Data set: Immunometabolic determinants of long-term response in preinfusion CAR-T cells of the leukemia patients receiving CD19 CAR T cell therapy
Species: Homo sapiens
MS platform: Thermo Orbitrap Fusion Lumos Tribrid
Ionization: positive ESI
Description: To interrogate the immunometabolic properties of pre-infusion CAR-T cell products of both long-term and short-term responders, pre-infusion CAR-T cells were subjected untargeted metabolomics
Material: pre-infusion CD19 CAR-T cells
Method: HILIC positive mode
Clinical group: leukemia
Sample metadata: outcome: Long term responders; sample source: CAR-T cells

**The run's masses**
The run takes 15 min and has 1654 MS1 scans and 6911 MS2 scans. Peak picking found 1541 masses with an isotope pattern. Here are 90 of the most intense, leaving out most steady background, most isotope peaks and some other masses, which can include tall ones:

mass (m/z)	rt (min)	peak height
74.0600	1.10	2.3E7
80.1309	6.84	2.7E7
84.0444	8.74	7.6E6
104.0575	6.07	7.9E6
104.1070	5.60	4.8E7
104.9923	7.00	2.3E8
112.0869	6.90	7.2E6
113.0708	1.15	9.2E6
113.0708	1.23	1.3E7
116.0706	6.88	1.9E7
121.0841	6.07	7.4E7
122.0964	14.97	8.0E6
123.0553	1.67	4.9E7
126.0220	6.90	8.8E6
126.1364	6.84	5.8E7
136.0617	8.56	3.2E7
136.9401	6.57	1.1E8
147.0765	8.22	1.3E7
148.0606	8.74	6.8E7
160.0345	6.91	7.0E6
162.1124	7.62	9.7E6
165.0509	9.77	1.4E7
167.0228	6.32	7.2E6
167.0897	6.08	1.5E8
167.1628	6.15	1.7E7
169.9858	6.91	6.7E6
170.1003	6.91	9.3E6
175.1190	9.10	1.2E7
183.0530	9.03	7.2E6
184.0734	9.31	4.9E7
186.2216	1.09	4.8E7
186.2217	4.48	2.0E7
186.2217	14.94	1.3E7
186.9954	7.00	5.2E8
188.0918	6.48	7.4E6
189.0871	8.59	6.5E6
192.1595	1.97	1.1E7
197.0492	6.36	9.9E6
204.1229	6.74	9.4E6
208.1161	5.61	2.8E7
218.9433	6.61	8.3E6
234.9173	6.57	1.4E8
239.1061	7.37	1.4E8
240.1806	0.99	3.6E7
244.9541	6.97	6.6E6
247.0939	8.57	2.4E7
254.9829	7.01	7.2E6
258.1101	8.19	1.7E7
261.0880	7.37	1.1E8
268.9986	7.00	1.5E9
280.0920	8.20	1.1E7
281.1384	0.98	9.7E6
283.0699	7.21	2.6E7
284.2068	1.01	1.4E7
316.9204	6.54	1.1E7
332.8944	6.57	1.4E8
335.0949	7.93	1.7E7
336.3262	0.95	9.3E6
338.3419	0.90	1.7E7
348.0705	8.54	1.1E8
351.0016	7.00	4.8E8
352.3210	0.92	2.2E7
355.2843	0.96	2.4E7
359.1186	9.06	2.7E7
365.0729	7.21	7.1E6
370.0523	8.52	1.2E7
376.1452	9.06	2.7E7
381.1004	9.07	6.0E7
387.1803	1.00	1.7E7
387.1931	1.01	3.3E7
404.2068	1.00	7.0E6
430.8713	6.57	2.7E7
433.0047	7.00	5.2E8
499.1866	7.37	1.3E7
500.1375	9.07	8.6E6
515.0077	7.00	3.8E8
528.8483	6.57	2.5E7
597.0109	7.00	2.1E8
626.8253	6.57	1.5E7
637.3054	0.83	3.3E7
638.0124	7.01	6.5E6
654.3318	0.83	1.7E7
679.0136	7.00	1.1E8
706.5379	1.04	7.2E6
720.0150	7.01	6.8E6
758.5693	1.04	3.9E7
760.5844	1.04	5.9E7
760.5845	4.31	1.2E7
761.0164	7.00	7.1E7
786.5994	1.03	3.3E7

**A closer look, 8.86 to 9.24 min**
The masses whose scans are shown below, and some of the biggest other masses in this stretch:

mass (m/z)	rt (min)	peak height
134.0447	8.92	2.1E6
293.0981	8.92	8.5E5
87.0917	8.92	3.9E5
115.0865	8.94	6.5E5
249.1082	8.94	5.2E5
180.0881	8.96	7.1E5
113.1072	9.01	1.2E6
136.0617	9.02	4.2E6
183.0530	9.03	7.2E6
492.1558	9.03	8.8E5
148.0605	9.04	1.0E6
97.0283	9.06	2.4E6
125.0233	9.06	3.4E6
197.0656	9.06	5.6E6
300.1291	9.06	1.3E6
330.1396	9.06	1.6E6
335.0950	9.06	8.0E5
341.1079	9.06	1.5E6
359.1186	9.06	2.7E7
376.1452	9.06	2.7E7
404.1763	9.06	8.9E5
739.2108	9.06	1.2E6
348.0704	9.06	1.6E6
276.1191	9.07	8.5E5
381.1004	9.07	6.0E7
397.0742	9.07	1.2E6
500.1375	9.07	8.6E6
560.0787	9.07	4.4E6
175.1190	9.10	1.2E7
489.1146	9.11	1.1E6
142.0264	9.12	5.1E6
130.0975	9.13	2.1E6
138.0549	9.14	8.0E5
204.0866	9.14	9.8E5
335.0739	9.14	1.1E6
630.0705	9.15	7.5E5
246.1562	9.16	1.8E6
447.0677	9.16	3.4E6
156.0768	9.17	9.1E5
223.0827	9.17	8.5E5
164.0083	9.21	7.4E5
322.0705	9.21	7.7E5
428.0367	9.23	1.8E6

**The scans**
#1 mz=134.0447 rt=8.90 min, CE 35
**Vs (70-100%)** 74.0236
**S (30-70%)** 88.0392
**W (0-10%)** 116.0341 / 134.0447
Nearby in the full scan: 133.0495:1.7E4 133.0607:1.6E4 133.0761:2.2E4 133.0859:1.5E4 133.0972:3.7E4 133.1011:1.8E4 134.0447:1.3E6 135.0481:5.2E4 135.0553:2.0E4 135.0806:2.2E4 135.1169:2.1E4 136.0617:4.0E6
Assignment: [M+H]+ of C4H7NO4: Aspartic acid, NC(CC(=O)O)C(=O)O. Confidence 0.97.
Peak assignments:
74.0236 C2H4NO2+ loss of C2H4O2
88.0392 C3H6NO2+ loss of CH2O2
116.0341 C4H6NO3+ loss of H2O
134.0447 C4H8NO4+ precursor
Chance of each structure for C4H7NO4 [M+H]+:
0.97 Aspartic acid, NC(CC(=O)O)C(=O)O
0.03 something else

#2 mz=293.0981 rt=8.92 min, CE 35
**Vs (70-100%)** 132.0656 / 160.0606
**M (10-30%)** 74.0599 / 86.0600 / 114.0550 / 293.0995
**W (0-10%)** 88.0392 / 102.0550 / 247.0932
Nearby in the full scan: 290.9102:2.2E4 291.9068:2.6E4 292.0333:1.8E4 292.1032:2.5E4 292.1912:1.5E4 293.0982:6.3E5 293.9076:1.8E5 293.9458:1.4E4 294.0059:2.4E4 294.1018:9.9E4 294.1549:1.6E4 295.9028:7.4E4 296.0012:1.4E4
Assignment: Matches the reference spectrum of EDTA. Formula C10H16N2O8, ion [M+H]+, structure O=C(O)CN(CCN(CC(=O)O)CC(=O)O)CC(=O)O.
Peak assignments:
74.0599 C3H8NO+
86.0600 C4H8NO+
88.0392 C3H6NO2+
102.0550 C4H8NO2+
114.0550 C5H8NO2+
132.0656 C5H10NO3+
160.0606 C6H10NO4+ from *CCN(CC(=O)O)CC(=O)O
247.0932 C9H15N2O6+ loss of CH2O2
293.0995 C10H17N2O8+ precursor

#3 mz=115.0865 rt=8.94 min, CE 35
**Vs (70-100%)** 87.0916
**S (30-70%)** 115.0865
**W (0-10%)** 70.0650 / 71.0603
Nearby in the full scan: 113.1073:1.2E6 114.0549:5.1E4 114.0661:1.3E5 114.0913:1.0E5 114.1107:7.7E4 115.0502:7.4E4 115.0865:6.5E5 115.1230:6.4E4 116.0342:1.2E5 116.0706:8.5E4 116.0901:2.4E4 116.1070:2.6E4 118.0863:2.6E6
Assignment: Composition C5H11N2O+; not identified further. Confidence 1.00.
Peak assignments:
70.0650 C4H8N+ loss of CH3NO
71.0603 C3H7N2+ loss of C2H4O
87.0916 C4H11N2+ loss of CO
115.0865 C5H11N2O+ precursor

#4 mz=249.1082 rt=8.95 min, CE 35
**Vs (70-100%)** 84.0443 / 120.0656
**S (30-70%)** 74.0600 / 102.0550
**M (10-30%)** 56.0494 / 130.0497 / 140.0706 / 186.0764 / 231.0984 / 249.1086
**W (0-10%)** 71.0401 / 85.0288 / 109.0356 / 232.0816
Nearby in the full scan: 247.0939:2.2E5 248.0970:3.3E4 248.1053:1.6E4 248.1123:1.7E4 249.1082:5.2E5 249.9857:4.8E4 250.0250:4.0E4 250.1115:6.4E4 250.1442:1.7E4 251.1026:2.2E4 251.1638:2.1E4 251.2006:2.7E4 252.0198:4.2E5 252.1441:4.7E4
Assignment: Ion C9H17N2O6+, likely [M+H]+ of C9H16N2O6; structure open. Confidence 1.00.
Peak assignments:
56.0494 C3H6N+
74.0600 C3H8NO+
84.0443 C4H6NO+
85.0288 C4H5O2+
102.0550 C4H8NO2+
120.0656 C4H10NO3+
130.0497 C5H8NO3+
140.0706 C7H10NO2+
186.0764 C8H12NO4+ loss of CH5NO2
231.0984 C9H15N2O5+ loss of H2O
232.0816 C9H14NO6+ loss of NH3
249.1086 C9H17N2O6+ precursor
Chance of each structure for C9H16N2O6 [M+H]+:
0.61 gamma-glutamylthreonine, CC(O)C(NC(=O)CCC(N)C(=O)O)C(=O)O
0.39 something else

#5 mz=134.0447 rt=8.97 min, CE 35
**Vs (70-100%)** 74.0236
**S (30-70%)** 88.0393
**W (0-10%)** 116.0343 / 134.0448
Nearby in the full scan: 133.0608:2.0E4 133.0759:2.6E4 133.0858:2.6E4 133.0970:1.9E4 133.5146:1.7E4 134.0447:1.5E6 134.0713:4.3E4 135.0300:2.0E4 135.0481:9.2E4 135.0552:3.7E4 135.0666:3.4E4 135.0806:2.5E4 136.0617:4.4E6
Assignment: [M+H]+ of C4H7NO4: Aspartic acid, NC(CC(=O)O)C(=O)O. Confidence 0.97.
Peak assignments:
74.0236 C2H4NO2+ loss of C2H4O2
88.0393 C3H6NO2+ loss of CH2O2
116.0343 C4H6NO3+ loss of H2O
134.0448 C4H8NO4+ precursor
Chance of each structure for C4H7NO4 [M+H]+:
0.97 Aspartic acid, NC(CC(=O)O)C(=O)O
0.03 something else

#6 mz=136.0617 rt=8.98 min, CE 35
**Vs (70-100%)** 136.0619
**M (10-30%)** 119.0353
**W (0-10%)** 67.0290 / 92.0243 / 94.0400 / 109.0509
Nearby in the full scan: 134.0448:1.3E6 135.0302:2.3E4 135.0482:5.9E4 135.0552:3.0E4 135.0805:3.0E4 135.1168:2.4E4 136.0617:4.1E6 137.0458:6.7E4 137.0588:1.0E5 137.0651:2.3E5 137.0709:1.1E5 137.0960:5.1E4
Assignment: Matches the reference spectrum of Adenine. Formula C5H5N5, ion [M+H]+, structure Nc1ncnc2[nH]cnc12.
Peak assignments:
67.0290 C3H3N2+ loss of C2H3N3
92.0243 C4H2N3+ loss of CH4N2
94.0400 C4H4N3+ loss of CH2N2
109.0509 C4H5N4+ loss of HCN
119.0353 C5H3N4+ loss of NH3
136.0619 C5H6N5+ precursor

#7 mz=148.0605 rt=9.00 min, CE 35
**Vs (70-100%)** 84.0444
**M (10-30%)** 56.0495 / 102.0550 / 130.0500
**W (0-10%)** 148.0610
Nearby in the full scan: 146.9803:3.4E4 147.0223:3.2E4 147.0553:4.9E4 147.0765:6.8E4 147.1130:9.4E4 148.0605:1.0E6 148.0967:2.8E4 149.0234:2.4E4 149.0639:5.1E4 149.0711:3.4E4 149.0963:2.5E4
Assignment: [M+H]+, C5H9NO4, NC(CCC(=O)O)C(=O)O, glutamic acid [level 2].
Peak assignments:
56.0495 C3H6N+ loss of C2H4O4
84.0444 C4H6NO+ loss of CH2O2 + H2O
102.0550 C4H8NO2+ loss of CH2O2
130.0500 C5H8NO3+ loss of H2O
148.0610 C5H10NO4+ precursor

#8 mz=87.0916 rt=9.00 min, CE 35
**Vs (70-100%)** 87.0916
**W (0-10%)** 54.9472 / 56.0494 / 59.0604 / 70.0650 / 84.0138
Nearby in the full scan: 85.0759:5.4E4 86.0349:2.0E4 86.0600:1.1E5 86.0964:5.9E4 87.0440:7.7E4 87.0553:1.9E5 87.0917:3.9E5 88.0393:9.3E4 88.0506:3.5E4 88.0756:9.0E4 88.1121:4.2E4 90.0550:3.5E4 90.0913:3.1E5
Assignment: Composition C4H11N2+; not identified further. Confidence 1.00.
Peak assignments:
56.0494 C3H6N+ loss of CH5N
59.0604 C2H7N2+ loss of C2H4
70.0650 C4H8N+ loss of NH3
87.0916 C4H11N2+ precursor

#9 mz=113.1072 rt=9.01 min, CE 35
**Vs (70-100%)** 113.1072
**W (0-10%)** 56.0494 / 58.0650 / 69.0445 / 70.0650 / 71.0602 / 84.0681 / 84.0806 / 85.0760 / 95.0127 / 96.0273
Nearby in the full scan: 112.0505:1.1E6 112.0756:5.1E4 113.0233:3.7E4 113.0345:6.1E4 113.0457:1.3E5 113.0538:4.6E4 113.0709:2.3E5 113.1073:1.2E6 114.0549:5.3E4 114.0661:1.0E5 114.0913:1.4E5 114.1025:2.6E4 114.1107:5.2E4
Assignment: Formula C6H12N2, ion [M+H]+. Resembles 1,4-Diazabicyclo[2.2.2]octane (C1CN2CCN1CC2) but not peak for peak; possibly an isomer.
Peak assignments:
56.0494 C3H6N+ loss of C3H7N
58.0650 C3H8N+ loss of C3H5N
70.0650 C4H8N+ loss of C2H5N
84.0806 C5H10N+ loss of CH3N
113.1072 C6H13N2+ precursor

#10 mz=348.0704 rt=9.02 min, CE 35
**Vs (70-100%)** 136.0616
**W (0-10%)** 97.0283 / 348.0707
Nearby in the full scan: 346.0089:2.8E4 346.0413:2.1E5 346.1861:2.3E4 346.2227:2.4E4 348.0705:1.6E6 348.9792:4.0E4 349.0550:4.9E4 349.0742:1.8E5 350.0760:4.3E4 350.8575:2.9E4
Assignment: Tentatively adenosine 5'-monophosphate, Nc1ncnc2c1ncn2C1OC(COP(=O)(O)O)C(O)C1O or a related isomer (C10H14N5O7P, [M+H]+). This scan alone may not settle the call. Confidence 0.57.
Peak assignments:
97.0283 C5H5O2+
136.0616 C5H6N5+
348.0707 C10H15N5O7P+ precursor
Chance of each structure:
0.40 adenosine 5'-monophosphate, Nc1ncnc2c1ncn2C1OC(COP(=O)(O)O)C(O)C1O as [M+H]+
0.06 2'-Adenylic acid, Nc1ncnc2c1ncn2C1OC(CO)C(O)C1OP(=O)(O)O as [M+H]+
0.04 3'-AMP, Nc1ncnc2c1ncn2C1OC(CO)C(OP(=O)(O)O)C1O as [M+H]+
0.03 Nc1ncnc2c1ncn2C1OC(CO)C(O[P+](O)(O)O)C1O as [M]+
0.03 Alpha-adenosine monophosphate, Nc1ncnc2ncn(C3OC(COP(=O)(O)O)C(O)C3O)c12 as [M+H]+
0.44 something else

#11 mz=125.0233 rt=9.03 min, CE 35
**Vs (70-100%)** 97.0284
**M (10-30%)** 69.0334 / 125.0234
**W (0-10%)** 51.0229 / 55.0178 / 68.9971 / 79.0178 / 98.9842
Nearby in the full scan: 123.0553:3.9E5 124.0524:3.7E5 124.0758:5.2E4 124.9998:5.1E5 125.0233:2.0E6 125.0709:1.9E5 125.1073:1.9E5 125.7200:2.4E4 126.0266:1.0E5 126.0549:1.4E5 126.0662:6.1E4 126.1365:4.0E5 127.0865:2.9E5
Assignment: Composition C6H5O3+; not identified further. May be an in-source fragment. Confidence 1.00.
Peak assignments:
51.0229 C4H3+ loss of C2H2O3
55.0178 C3H3O+ loss of C3H2O2
68.9971 C3HO2+ loss of C3H4O
69.0334 C4H5O+ loss of C2O2
79.0178 C5H3O+ loss of CH2O2
97.0284 C5H5O2+ loss of CO
125.0234 C6H5O3+ precursor

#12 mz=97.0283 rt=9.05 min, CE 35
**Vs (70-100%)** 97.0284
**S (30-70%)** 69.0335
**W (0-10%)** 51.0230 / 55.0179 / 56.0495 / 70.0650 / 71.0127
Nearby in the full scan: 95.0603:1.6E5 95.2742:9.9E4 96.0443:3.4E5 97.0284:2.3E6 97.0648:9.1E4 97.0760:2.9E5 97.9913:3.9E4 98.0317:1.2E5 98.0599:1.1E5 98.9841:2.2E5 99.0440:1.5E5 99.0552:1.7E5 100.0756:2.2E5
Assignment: The ion is best explained as C5H5O2+.
Peak assignments:
51.0230 C4H3+ loss of CH2O2
55.0179 C3H3O+ loss of C2H2O
69.0335 C4H5O+ loss of CO
71.0127 C3H3O2+ loss of C2H2
97.0284 C5H5O2+ precursor

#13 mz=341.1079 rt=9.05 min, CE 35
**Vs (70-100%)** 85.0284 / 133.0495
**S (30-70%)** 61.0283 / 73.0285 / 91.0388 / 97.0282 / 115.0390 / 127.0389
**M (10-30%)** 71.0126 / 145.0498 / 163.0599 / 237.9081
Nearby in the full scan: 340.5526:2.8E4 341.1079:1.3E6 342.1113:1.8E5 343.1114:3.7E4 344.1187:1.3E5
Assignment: Composition C12H21O11+; not identified further. Confidence 1.00.
Peak assignments:
61.0283 C2H5O2+
71.0126 C3H3O2+
73.0285 C3H5O2+
85.0284 C4H5O2+
91.0388 C3H7O3+
97.0282 C5H5O2+
115.0390 C5H7O3+
127.0389 C6H7O3+
133.0495 C5H9O4+
145.0498 C6H9O4+
163.0599 C6H11O5+
Chance of each structure for C12H22O12 [M+H-H2O]+:
0.26 Lactobionic acid, O=C(O)C(O)C(O)C(OC1OC(CO)C(O)C(O)C1O)C(O)CO
0.05 melibionic acid, O=C(O)C(O)C(O)C(O)C(O)COC1OC(CO)C(O)C(O)C1O
0.69 something else

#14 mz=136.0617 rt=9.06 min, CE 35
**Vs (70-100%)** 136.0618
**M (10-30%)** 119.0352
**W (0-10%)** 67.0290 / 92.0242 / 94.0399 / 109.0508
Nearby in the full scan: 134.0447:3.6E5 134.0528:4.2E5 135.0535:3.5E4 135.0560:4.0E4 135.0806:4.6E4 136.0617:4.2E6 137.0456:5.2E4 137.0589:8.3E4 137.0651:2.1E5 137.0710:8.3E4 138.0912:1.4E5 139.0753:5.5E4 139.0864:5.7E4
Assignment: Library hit: Adenine; C5H5N5; [M+H]+; Nc1ncnc2[nH]cnc12.
Peak assignments:
67.0290 C3H3N2+ loss of C2H3N3
92.0242 C4H2N3+ loss of CH4N2
94.0399 C4H4N3+ loss of CH2N2
109.0508 C4H5N4+ loss of HCN
119.0352 C5H3N4+ loss of NH3
136.0618 C5H6N5+ precursor

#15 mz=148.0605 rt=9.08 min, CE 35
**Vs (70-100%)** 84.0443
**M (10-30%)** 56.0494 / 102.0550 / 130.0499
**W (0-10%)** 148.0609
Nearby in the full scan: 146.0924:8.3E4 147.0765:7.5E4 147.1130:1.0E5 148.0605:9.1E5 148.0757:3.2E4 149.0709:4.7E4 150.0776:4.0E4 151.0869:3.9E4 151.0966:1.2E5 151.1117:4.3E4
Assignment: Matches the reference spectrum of glutamic acid. Formula C5H9NO4, ion [M+H]+, structure NC(CCC(=O)O)C(=O)O.
Peak assignments:
56.0494 C3H6N+ loss of C2H4O4
84.0443 C4H6NO+ loss of CH2O2 + H2O
102.0550 C4H8NO2+ loss of CH2O2
130.0499 C5H8NO3+ loss of H2O
148.0609 C5H10NO4+ precursor

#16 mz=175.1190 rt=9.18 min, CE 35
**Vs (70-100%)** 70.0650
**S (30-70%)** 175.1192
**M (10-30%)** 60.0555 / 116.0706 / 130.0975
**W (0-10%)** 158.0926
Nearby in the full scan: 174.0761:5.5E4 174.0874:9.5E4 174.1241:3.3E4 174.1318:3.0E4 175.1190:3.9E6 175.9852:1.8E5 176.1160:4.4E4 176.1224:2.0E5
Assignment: C6H14N4O2, seen as [M+H]+. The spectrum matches Arginine, N=C(N)NCCCC(N)C(=O)O (MSI level 2).
Peak assignments:
70.0650 C4H8N+
116.0706 C5H10NO2+ from *CCCC(N)C(=O)O
130.0975 C5H12N3O+ loss of CH3NO
158.0926 C6H12N3O2+ loss of NH3
175.1192 C6H15N4O2+ precursor

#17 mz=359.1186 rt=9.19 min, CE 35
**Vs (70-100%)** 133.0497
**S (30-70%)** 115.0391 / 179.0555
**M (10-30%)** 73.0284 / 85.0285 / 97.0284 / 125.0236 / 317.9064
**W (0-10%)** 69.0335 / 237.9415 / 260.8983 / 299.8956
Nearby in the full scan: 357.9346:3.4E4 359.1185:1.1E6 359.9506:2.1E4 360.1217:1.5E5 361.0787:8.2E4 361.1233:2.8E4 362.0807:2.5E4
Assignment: Putatively Lactobionic acid (C12H22O12, [M+H]+): O=C(O)C(O)C(O)C(OC1OC(CO)C(O)C(O)C1O)C(O)CO No standard was run, so an isomer is possible.
Peak assignments:
69.0335 C4H5O+
73.0284 C3H5O2+
85.0285 C4H5O2+
97.0284 C5H5O2+
115.0391 C5H7O3+
125.0236 C6H5O3+
133.0497 C5H9O4+
179.0555 C6H11O6+

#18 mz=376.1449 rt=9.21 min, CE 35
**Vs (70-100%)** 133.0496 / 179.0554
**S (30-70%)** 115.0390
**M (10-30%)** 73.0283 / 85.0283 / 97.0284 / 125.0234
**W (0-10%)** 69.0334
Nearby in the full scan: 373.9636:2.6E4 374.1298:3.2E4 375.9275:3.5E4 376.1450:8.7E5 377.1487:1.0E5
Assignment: Comes out with scan 17, and the two masses fit one molecule, C12H22O12, as [M+H]+ there and [M+NH4]+ here. Putatively Lactobionic acid (C12H22O12, [M+NH4]+): O=C(O)C(O)C(O)C(OC1OC(CO)C(O)C(O)C1O)C(O)CO Isomers are not excluded.
Peak assignments:
69.0334 C4H5O+
73.0283 C3H5O2+
85.0283 C4H5O2+
97.0284 C5H5O2+
115.0390 C5H7O3+
125.0234 C6H5O3+
133.0496 C5H9O4+
179.0554 C6H11O6+

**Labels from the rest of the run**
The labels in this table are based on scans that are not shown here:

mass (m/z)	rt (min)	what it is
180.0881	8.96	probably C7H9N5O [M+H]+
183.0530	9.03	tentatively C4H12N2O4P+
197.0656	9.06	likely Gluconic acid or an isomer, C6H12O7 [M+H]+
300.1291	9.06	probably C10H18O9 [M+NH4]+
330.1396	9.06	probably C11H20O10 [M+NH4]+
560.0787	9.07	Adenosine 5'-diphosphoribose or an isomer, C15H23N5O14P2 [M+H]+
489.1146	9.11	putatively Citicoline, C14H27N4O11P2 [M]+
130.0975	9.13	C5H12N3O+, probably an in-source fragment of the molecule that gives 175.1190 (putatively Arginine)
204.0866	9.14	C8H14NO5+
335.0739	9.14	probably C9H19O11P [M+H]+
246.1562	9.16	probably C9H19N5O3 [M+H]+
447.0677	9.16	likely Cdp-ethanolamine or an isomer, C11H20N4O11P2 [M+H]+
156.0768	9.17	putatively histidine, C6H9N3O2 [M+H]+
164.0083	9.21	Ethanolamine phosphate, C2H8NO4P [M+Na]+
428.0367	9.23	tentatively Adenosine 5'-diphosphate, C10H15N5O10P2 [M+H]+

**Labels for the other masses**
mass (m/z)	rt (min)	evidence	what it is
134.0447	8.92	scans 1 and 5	Aspartic acid, C4H7NO4 [M+H]+
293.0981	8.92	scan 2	putatively EDTA, C10H16N2O8 [M+H]+, usually a lab contaminant
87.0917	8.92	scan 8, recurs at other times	C4H11N2+ (perhaps background, or a peak's tail)
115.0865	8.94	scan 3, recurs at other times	C5H11N2O+ (perhaps background, or a peak's tail)
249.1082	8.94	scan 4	probably C9H16N2O6 [M+H]+
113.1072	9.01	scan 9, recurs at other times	tentatively 1,4-Diazabicyclo[2.2.2]octane or an isomer, C6H12N2 [M+H]+, usually a lab contaminant (perhaps background, or a peak's tail)
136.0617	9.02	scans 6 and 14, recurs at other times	putatively Adenine, C5H5N5 [M+H]+ (perhaps background, or a peak's tail)
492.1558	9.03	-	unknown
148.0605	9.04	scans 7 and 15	putatively glutamic acid, C5H9NO4 [M+H]+
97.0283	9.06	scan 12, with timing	C5H5O2+, probably an in-source fragment of the molecule that gives 359.1186 (putatively Lactobionic acid or an isomer)
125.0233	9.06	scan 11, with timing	C6H5O3+, probably an in-source fragment of the molecule that gives 359.1186 (putatively Lactobionic acid or an isomer)
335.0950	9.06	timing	probably [M+Na]+ of the molecule that gives 330.1396 (C11H20O10)
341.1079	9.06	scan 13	C12H21O11+
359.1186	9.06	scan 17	putatively Lactobionic acid or an isomer, C12H22O12 [M+H]+
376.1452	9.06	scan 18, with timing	probably [M+NH4]+ of the molecule that gives 359.1186 (putatively Lactobionic acid or an isomer)
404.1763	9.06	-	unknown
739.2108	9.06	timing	probably [2M+Na]+ of the molecule that gives 359.1186 (putatively Lactobionic acid or an isomer)
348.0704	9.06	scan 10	tentatively adenosine 5'-monophosphate or an isomer, C10H14N5O7P [M+H]+
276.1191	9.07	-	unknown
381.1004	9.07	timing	probably [M+Na]+ of the molecule that gives 359.1186 (putatively Lactobionic acid or an isomer)
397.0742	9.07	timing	probably [M+K]+ of the molecule that gives 359.1186 (putatively Lactobionic acid or an isomer)
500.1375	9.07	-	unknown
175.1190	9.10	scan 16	putatively Arginine, C6H14N4O2 [M+H]+
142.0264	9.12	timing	probably [M+H]+ of the molecule that gives 164.0083 (Ethanolamine phosphate)
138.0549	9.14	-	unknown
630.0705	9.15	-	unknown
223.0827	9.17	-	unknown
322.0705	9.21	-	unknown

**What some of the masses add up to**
- At 9.06 min, 7 masses probably come from one molecule, putatively Lactobionic acid or an isomer (C12H22O12): 359.1186 [M+H]+, 381.1004 [M+Na]+, 376.1452 [M+NH4]+, 397.0742 [M+K]+, 739.2108 [2M+Na]+, 97.0283 fragment and 125.0233 fragment.
- At 9.06 min, 2 masses probably come from one molecule, C11H20O10: 330.1396 [M+NH4]+ and 335.0950 [M+Na]+.
- At 9.10 min, 2 masses probably come from one molecule, putatively Arginine (C6H14N4O2): 175.1190 [M+H]+ and 130.0975 fragment.
- At 9.21 min, 2 masses probably come from one molecule, Ethanolamine phosphate (C2H8NO4P): 164.0083 [M+Na]+ and 142.0264 [M+H]+.